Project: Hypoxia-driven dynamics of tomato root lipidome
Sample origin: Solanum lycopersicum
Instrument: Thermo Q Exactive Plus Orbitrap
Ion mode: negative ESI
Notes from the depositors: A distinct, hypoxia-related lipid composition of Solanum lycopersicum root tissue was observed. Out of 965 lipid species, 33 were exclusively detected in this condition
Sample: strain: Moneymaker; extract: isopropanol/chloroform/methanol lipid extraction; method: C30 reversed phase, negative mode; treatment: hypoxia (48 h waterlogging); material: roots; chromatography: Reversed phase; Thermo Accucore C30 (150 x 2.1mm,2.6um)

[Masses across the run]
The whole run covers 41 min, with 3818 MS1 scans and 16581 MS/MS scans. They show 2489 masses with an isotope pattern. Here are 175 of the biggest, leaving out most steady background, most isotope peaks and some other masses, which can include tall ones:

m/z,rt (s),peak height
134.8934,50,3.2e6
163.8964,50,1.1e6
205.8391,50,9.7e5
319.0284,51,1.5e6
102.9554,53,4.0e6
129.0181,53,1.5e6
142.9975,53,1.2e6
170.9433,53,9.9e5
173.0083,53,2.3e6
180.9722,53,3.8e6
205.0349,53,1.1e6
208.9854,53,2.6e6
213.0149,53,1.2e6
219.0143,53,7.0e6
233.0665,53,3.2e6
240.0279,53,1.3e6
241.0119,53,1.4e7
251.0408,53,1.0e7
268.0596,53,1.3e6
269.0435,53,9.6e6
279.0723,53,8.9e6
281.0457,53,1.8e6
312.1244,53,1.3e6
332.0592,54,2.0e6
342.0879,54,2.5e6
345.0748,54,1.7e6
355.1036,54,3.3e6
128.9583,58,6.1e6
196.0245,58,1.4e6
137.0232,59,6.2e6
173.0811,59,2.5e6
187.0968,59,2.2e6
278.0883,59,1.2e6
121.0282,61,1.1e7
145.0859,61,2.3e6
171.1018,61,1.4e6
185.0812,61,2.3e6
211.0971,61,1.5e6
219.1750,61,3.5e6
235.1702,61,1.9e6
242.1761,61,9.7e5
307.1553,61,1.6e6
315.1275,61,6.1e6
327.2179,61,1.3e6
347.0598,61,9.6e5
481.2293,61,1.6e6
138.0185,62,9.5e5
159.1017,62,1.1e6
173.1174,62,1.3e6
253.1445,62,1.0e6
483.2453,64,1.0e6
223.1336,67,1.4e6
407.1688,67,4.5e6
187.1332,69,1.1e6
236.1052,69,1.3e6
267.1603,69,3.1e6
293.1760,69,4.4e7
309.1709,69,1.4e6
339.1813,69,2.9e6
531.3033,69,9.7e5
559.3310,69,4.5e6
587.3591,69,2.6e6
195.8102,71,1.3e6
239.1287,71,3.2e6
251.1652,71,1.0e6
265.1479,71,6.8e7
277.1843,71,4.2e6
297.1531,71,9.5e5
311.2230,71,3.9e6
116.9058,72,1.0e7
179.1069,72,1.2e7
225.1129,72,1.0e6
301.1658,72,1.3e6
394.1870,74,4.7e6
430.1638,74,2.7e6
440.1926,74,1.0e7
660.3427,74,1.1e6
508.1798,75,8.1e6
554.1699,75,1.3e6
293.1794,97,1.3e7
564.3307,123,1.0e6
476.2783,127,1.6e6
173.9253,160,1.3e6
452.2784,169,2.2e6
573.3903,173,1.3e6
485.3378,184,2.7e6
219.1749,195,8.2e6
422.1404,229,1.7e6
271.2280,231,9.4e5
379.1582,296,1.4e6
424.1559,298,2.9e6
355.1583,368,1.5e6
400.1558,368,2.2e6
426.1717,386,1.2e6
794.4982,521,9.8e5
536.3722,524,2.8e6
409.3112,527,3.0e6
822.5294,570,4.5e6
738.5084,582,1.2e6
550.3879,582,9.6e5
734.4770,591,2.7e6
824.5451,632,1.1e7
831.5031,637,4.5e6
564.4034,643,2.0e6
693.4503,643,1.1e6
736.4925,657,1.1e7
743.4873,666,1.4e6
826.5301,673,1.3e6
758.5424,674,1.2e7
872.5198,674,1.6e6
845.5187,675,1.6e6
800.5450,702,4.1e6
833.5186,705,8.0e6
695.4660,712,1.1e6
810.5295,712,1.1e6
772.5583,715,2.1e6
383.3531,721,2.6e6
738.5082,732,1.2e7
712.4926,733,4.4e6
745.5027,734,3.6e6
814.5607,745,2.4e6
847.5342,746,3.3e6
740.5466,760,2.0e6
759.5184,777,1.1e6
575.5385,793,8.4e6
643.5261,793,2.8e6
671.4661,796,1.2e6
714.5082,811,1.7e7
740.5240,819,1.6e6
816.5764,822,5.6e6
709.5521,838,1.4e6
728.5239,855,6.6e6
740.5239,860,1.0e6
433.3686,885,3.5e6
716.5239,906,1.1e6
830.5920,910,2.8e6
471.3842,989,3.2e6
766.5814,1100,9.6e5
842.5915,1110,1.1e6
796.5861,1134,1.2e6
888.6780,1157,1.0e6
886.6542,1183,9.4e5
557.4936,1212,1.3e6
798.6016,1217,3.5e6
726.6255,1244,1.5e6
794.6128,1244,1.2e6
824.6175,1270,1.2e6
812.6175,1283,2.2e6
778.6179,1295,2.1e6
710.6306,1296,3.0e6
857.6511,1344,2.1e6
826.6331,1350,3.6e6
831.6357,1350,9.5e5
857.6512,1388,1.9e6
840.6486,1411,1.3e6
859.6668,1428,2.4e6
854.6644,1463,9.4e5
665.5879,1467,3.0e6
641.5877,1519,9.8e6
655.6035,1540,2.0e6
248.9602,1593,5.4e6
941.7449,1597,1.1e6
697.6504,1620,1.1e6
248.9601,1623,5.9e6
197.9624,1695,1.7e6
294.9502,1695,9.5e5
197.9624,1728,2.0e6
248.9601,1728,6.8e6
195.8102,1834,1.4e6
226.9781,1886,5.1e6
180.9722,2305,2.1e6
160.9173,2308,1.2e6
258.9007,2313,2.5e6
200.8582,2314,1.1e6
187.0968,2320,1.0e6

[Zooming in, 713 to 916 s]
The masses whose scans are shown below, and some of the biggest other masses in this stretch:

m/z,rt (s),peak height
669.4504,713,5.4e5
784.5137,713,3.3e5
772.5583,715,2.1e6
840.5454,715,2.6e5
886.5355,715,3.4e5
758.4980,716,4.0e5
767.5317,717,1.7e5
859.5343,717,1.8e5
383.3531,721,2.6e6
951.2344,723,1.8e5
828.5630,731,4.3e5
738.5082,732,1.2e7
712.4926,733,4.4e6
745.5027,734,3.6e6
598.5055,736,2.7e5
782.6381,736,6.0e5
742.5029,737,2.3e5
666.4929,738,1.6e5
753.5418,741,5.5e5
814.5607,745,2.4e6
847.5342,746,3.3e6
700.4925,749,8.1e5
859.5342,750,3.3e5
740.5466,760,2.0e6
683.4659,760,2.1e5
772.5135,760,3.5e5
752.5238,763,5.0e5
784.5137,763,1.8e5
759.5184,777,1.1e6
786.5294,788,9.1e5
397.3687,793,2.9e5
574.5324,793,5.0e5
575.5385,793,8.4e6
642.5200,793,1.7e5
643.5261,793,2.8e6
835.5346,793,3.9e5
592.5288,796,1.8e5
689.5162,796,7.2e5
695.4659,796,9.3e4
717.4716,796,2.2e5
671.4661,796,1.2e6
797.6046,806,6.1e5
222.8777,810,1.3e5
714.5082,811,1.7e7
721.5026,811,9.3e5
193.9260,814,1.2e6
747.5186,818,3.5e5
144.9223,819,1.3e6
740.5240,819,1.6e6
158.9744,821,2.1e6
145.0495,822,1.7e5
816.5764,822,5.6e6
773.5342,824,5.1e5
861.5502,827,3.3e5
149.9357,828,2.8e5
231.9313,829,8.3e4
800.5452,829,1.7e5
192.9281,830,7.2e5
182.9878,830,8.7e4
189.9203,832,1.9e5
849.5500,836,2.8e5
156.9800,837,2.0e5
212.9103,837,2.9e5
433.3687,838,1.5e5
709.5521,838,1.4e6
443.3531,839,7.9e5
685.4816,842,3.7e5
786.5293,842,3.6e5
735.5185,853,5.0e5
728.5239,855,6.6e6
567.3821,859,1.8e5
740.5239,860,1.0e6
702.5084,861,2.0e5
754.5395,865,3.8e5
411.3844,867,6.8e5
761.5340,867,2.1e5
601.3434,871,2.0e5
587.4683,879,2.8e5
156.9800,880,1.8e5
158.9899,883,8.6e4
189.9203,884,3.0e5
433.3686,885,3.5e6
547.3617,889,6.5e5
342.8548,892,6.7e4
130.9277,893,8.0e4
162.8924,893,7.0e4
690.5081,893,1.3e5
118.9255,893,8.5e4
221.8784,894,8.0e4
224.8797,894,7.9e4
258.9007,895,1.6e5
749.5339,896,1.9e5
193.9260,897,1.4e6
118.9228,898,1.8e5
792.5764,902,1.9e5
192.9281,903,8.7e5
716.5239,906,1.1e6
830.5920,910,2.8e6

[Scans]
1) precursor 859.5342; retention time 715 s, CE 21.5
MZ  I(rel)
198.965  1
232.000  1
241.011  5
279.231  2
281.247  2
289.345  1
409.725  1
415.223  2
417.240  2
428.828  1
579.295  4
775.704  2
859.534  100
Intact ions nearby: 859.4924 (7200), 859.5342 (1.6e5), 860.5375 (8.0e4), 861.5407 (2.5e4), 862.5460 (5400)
Likely formula C45H81O13P ([M-H]-, ion C45H80O13P-). Estimated probability 0.95.
Peak formulas, by exact mass: 198.965 = C3H4O8P-; 241.011 = C6H10O8P-; 417.240 = C21H38O6P-; 579.295 = C27H48O11P-; 859.534 = C45H80O13P- (precursor)

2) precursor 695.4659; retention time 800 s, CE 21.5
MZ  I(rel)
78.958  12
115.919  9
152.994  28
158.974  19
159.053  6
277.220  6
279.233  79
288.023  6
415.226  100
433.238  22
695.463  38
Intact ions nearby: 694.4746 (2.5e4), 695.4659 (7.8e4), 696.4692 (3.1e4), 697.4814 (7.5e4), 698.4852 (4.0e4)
Composition C39H68O8P-; not identified further. A better scan would help confirm this. Estimated probability 0.96.
Peak formulas, by exact mass: 279.233 = C18H31O2-; 415.226 = C21H36O6P-; 695.463 = C39H68O8P- (precursor)

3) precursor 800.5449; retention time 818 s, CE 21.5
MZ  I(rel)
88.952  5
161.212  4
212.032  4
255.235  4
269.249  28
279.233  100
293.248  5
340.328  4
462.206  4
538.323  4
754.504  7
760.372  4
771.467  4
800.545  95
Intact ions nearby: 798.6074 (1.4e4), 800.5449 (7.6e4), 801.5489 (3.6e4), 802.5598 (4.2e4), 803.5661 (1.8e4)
Probably PS 37:2, C43H80NO10P, as [M-H]-. Estimated probability 0.80.
Peak formulas, by exact mass: 269.249 = C17H33O2-; 279.233 = C18H31O2-; 293.248 = C19H33O2-; 754.504 = C41H73NO9P- loss of C2H6O; 800.545 = C43H79NO10P- (precursor)

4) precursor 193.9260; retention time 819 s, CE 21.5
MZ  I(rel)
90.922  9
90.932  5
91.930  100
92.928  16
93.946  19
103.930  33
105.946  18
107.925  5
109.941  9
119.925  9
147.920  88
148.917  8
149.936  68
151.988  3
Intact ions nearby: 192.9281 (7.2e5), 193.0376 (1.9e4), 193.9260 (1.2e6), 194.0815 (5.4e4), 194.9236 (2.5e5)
Likely inorganic or metal-containing ion. Estimated probability 0.80.

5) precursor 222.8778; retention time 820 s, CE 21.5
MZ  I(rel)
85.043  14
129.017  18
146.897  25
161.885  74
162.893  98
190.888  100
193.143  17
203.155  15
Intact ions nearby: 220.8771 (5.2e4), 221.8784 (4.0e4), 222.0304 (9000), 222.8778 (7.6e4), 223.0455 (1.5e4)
Likely inorganic or metal-containing ion. Estimated probability 0.80.

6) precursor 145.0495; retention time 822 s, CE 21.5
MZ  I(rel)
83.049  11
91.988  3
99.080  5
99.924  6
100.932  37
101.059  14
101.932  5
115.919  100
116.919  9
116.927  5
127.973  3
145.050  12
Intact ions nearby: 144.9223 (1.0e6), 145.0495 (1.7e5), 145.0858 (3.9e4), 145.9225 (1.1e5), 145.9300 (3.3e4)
Likely inorganic or metal-containing ion. Estimated probability 0.80. The spectrum may be mixed.

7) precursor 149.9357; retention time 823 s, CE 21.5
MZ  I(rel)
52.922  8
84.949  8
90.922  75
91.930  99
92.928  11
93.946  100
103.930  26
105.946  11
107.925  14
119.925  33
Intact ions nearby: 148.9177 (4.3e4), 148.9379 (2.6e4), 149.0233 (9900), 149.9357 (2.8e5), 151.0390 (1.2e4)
Likely inorganic or metal-containing ion. Estimated probability 0.80.

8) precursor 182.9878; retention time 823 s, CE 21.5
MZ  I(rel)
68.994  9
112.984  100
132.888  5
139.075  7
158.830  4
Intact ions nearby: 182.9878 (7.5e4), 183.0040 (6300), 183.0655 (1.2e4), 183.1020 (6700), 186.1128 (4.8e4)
Likely inorganic or metal-containing ion. A better scan would help confirm this. Estimated probability 0.78.

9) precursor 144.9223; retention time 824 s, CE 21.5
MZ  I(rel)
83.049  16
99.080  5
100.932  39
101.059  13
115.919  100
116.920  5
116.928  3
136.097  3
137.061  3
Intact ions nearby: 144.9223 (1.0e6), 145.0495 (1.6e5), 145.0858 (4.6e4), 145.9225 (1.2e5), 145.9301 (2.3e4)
Likely inorganic or metal-containing ion. Estimated probability 0.80.

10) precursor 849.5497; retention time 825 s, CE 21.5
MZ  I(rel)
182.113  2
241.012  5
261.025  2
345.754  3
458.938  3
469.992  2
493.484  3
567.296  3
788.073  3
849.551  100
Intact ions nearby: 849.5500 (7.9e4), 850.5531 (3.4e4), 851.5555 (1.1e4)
Probably PI 35:1, C44H83O13P, as [M-H]-.

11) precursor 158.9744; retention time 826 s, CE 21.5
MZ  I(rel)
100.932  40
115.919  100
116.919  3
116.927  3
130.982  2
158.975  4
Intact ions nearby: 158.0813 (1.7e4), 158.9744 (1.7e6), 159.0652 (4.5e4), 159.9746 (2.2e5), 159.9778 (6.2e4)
Likely inorganic or metal-containing ion. Estimated probability 0.80.

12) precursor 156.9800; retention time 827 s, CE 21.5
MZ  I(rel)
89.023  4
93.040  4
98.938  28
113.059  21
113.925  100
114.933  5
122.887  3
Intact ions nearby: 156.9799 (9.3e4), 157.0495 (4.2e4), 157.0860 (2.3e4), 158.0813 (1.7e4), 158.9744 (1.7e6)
Likely inorganic or metal-containing ion. Estimated probability 0.80.

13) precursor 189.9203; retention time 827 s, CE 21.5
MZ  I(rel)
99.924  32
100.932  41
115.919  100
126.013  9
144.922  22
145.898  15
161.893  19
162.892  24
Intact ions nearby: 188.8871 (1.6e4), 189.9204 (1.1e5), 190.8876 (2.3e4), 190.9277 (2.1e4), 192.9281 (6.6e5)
Likely inorganic or metal-containing ion. Estimated probability 0.80.

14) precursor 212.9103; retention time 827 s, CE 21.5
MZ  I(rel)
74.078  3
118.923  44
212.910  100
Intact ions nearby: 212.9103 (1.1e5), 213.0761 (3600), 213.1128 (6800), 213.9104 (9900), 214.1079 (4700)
Likely inorganic or metal-containing ion. A better scan would help confirm this. Estimated probability 0.78.

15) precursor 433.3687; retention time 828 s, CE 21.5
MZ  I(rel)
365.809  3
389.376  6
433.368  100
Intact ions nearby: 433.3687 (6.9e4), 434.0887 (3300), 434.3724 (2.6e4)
Composition C28H49O3-; not identified further. A better scan would help confirm this.

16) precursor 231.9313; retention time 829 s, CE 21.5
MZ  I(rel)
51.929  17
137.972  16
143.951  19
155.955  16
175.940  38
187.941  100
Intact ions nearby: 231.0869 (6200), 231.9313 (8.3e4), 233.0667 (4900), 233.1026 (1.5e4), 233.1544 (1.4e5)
Likely inorganic or metal-containing ion. Estimated probability 0.65.

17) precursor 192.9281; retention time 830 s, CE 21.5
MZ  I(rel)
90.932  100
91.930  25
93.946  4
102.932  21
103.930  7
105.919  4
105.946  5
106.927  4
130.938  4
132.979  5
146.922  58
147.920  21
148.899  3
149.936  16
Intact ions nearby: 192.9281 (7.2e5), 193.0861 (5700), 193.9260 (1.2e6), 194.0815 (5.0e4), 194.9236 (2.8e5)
Likely inorganic or metal-containing ion. Estimated probability 0.80.

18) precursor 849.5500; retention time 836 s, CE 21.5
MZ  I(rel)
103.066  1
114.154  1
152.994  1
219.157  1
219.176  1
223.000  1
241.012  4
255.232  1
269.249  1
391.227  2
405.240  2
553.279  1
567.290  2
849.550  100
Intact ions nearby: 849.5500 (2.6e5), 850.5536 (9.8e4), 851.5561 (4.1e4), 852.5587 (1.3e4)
Likely formula C44H83O13P ([M-H]-, ion C44H82O13P-). Estimated probability 0.95.
Peak formulas, by exact mass: 219.176 = C15H23O-; 223.000 = C6H8O7P-; 241.012 = C6H10O8P-; 255.232 = C16H31O2-; 269.249 = C17H33O2-; 391.227 = C26H31O3-; 553.279 = C25H46O11P-; 849.550 = C44H82O13P- (precursor)

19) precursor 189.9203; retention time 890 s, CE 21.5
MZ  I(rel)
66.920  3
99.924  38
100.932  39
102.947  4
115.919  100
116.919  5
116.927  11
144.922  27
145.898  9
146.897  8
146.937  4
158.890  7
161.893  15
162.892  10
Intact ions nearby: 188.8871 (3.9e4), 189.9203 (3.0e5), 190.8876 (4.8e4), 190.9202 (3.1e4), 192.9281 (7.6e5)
Likely inorganic or metal-containing ion. Estimated probability 0.80.

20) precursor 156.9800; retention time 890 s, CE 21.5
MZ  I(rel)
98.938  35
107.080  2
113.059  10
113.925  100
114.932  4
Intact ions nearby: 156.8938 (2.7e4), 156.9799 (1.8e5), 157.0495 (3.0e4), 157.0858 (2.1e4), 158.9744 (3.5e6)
Likely inorganic or metal-containing ion. Estimated probability 0.80.

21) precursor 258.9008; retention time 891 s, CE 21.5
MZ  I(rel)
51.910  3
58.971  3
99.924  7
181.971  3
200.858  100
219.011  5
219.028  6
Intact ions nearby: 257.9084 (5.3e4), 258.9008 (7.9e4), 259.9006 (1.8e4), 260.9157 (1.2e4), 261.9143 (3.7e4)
Likely inorganic or metal-containing ion. Estimated probability 0.65.

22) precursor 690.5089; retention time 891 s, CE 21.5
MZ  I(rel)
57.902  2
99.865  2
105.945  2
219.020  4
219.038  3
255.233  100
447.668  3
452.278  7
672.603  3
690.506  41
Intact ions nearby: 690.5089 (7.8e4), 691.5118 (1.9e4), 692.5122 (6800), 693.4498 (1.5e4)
A weak lead: PE 32:0, C37H74NO8P, [M-H]-. Estimated probability 0.56.
Peak formulas, by exact mass: 255.233 = C16H31O2-; 452.278 = C21H43NO7P-; 690.506 = C37H73NO8P- (precursor)

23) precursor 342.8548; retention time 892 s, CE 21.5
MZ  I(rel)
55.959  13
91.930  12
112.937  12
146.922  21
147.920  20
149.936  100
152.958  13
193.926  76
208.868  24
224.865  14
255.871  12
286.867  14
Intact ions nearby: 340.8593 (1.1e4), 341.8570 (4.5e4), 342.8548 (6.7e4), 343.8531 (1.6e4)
Likely inorganic or metal-containing ion. Estimated probability 0.80.

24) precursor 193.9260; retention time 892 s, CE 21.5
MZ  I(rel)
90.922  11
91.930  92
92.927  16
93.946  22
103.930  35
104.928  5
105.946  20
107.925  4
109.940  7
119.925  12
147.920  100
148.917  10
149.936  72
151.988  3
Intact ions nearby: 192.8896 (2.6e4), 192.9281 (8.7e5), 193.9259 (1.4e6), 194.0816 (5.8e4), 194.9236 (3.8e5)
Likely inorganic or metal-containing ion. Estimated probability 0.80.

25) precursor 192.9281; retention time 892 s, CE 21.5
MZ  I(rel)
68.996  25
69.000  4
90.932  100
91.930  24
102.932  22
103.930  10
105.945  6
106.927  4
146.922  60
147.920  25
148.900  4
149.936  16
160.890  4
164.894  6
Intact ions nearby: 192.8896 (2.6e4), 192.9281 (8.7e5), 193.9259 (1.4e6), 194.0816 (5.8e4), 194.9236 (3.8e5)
Likely inorganic or metal-containing ion. Estimated probability 0.80.

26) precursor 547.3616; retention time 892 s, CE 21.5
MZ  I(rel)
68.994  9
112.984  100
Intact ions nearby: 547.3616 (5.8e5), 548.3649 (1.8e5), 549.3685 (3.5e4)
Composition C30H50F3O5-; not identified further. This ion alone may not settle the call.

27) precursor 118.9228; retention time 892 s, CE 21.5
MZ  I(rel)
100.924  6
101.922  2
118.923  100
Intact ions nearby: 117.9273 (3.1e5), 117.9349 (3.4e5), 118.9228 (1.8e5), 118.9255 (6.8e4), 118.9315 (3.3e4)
Likely inorganic or metal-containing ion. A better scan would help confirm this. Estimated probability 0.78.

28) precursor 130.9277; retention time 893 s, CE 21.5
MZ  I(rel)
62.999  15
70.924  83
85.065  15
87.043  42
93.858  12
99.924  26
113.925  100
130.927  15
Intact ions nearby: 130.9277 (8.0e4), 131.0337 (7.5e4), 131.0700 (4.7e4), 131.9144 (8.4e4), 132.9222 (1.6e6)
Likely inorganic or metal-containing ion. Estimated probability 0.80. The spectrum may be mixed.

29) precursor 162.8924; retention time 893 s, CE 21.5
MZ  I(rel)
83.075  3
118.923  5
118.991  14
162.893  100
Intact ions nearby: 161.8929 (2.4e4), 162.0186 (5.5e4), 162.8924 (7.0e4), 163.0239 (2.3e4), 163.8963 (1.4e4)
Likely inorganic or metal-containing ion. A better scan would help confirm this. Estimated probability 0.78.

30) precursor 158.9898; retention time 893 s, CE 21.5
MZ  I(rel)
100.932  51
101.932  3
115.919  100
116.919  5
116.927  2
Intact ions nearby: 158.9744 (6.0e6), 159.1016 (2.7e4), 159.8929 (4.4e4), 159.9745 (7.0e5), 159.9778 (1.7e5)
Likely inorganic or metal-containing ion. Estimated probability 0.80. The spectrum may be mixed.

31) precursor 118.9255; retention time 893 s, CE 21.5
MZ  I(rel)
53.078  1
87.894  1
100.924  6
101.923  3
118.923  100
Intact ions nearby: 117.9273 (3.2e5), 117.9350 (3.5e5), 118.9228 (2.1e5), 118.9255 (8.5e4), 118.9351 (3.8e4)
Likely inorganic or metal-containing ion. Estimated probability 0.65.

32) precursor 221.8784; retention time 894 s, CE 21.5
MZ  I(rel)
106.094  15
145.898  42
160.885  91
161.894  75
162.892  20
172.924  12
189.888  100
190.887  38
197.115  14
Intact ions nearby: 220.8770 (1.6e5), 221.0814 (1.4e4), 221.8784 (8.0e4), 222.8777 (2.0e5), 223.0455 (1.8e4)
Likely inorganic or metal-containing ion. Estimated probability 0.80.

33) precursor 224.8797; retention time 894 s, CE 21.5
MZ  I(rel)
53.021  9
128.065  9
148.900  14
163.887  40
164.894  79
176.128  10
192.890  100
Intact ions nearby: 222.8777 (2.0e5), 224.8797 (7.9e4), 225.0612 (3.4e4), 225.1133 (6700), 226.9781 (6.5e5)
Likely inorganic or metal-containing ion. Estimated probability 0.80.

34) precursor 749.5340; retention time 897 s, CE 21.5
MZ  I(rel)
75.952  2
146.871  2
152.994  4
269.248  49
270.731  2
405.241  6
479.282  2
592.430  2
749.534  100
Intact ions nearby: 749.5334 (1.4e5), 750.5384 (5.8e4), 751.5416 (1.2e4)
Likely formula C40H79O10P ([M-H]-, ion C40H78O10P-). Estimated probability 0.98.
Peak formulas, by exact mass: 269.248 = C17H33O2-; 405.241 = C20H38O6P-; 749.534 = C40H78O10P- (precursor)

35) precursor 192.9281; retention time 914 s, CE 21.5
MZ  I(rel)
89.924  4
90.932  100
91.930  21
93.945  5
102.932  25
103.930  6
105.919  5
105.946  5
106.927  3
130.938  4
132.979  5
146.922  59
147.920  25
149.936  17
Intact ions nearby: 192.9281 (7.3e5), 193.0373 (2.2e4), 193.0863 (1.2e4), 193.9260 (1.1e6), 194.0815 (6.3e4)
Likely inorganic or metal-containing ion. Estimated probability 0.80.

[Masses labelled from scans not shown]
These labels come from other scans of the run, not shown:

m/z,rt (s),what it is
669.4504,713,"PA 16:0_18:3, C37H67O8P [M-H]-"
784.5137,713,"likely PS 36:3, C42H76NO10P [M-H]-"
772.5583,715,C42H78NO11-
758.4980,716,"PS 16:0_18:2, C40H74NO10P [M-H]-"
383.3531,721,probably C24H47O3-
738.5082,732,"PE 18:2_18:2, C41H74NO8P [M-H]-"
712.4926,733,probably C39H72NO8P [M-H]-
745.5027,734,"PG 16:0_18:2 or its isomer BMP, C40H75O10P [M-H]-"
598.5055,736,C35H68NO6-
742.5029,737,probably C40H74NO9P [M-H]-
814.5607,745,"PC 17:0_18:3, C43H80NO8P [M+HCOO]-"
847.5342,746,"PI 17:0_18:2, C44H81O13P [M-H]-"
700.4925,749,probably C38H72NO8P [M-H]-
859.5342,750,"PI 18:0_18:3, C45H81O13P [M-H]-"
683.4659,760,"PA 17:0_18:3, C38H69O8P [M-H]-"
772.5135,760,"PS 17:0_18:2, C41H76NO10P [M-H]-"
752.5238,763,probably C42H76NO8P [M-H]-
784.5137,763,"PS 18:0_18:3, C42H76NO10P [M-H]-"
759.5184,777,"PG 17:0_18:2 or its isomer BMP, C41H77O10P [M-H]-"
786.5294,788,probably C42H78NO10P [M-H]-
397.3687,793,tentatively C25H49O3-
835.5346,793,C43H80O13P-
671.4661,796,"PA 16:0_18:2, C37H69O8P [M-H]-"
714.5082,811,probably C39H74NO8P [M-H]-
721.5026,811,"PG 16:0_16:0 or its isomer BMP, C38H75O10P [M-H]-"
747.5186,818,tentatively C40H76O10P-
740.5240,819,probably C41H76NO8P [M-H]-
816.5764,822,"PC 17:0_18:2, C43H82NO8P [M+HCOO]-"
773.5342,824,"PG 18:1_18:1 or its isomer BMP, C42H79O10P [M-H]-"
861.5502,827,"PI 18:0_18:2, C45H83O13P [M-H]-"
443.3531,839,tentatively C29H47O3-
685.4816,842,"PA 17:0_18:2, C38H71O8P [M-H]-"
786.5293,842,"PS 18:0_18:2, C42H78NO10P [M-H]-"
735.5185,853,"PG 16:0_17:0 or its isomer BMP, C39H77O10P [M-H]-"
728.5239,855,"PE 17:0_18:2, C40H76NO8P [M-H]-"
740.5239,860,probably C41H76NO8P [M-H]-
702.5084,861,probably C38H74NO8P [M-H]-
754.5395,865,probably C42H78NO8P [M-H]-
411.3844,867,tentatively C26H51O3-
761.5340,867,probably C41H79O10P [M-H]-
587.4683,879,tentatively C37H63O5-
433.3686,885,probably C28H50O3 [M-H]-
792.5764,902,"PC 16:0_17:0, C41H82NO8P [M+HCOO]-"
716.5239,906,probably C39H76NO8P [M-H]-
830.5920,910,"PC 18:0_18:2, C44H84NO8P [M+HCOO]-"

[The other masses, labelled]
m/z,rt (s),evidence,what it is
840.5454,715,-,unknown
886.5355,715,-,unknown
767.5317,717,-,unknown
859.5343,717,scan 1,probably C45H81O13P [M-H]-
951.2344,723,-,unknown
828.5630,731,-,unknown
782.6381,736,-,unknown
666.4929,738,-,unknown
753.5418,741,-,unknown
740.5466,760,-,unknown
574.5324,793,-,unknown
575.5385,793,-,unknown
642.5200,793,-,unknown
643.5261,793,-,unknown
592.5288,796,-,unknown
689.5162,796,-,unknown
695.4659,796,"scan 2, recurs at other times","probably C39H68O8P- (perhaps background, or a peak's tail)"
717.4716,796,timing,probably [M+HCOO]- of the molecule that gives 671.4661 (PA 16:0_18:2)
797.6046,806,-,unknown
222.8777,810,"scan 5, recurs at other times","probably an inorganic or metal-containing ion (perhaps background, or a peak's tail)"
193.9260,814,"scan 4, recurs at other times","probably an inorganic or metal-containing ion (perhaps background, or a peak's tail)"
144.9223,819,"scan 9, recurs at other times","probably an inorganic or metal-containing ion (perhaps background, or a peak's tail)"
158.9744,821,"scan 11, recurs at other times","probably an inorganic or metal-containing ion (perhaps background, or a peak's tail)"
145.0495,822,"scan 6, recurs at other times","probably an inorganic or metal-containing ion (perhaps background, or a peak's tail)"
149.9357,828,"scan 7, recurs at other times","probably an inorganic or metal-containing ion (perhaps background, or a peak's tail)"
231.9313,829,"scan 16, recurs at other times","probably an inorganic or metal-containing ion (perhaps background, or a peak's tail)"
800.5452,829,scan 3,"likely PS 37:2, C43H80NO10P [M-H]-"
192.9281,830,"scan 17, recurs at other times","probably an inorganic or metal-containing ion (perhaps background, or a peak's tail)"
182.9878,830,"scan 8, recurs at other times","probably an inorganic or metal-containing ion (perhaps background, or a peak's tail)"
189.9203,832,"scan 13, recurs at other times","probably an inorganic or metal-containing ion (perhaps background, or a peak's tail)"
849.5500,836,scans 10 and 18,"likely PI 35:1, C44H83O13P [M-H]-"
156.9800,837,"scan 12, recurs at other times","probably an inorganic or metal-containing ion (perhaps background, or a peak's tail)"
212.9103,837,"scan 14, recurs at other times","probably an inorganic or metal-containing ion (perhaps background, or a peak's tail)"
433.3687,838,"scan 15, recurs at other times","probably C28H49O3- (perhaps background, or a peak's tail)"
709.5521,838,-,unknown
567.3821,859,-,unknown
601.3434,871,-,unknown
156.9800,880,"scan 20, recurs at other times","probably an inorganic or metal-containing ion (perhaps background, or a peak's tail)"
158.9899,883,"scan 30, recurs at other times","probably an inorganic or metal-containing ion (perhaps background, or a peak's tail)"
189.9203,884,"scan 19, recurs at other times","probably an inorganic or metal-containing ion (perhaps background, or a peak's tail)"
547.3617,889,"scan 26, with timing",probably [M+CF3COO]- of the molecule that gives 433.3686 (C28H50O3)
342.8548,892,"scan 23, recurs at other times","probably an inorganic or metal-containing ion (perhaps background, or a peak's tail)"
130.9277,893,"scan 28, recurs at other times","probably an inorganic or metal-containing ion (perhaps background, or a peak's tail)"
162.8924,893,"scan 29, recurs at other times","probably an inorganic or metal-containing ion (perhaps background, or a peak's tail)"
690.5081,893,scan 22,"tentatively PE 32:0, C37H74NO8P [M-H]-"
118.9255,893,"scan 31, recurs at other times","probably an inorganic or metal-containing ion (perhaps background, or a peak's tail)"
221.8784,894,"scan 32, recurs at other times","probably an inorganic or metal-containing ion (perhaps background, or a peak's tail)"
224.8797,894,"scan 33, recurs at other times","probably an inorganic or metal-containing ion (perhaps background, or a peak's tail)"
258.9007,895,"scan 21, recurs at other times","probably an inorganic or metal-containing ion (perhaps background, or a peak's tail)"
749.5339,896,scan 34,probably C40H79O10P [M-H]-
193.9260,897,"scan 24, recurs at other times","probably an inorganic or metal-containing ion (perhaps background, or a peak's tail)"
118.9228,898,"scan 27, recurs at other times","probably an inorganic or metal-containing ion (perhaps background, or a peak's tail)"
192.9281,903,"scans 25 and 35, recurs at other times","probably an inorganic or metal-containing ion (perhaps background, or a peak's tail)"

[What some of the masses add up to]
- At 796 s, 2 masses probably come from one molecule, PA 16:0_18:2 (C37H69O8P): 671.4661 [M-H]- and 717.4716 [M+HCOO]-.
- At 885 s, 2 masses probably come from one molecule, C28H50O3: 433.3686 [M-H]- and 547.3617 [M+CF3COO]-.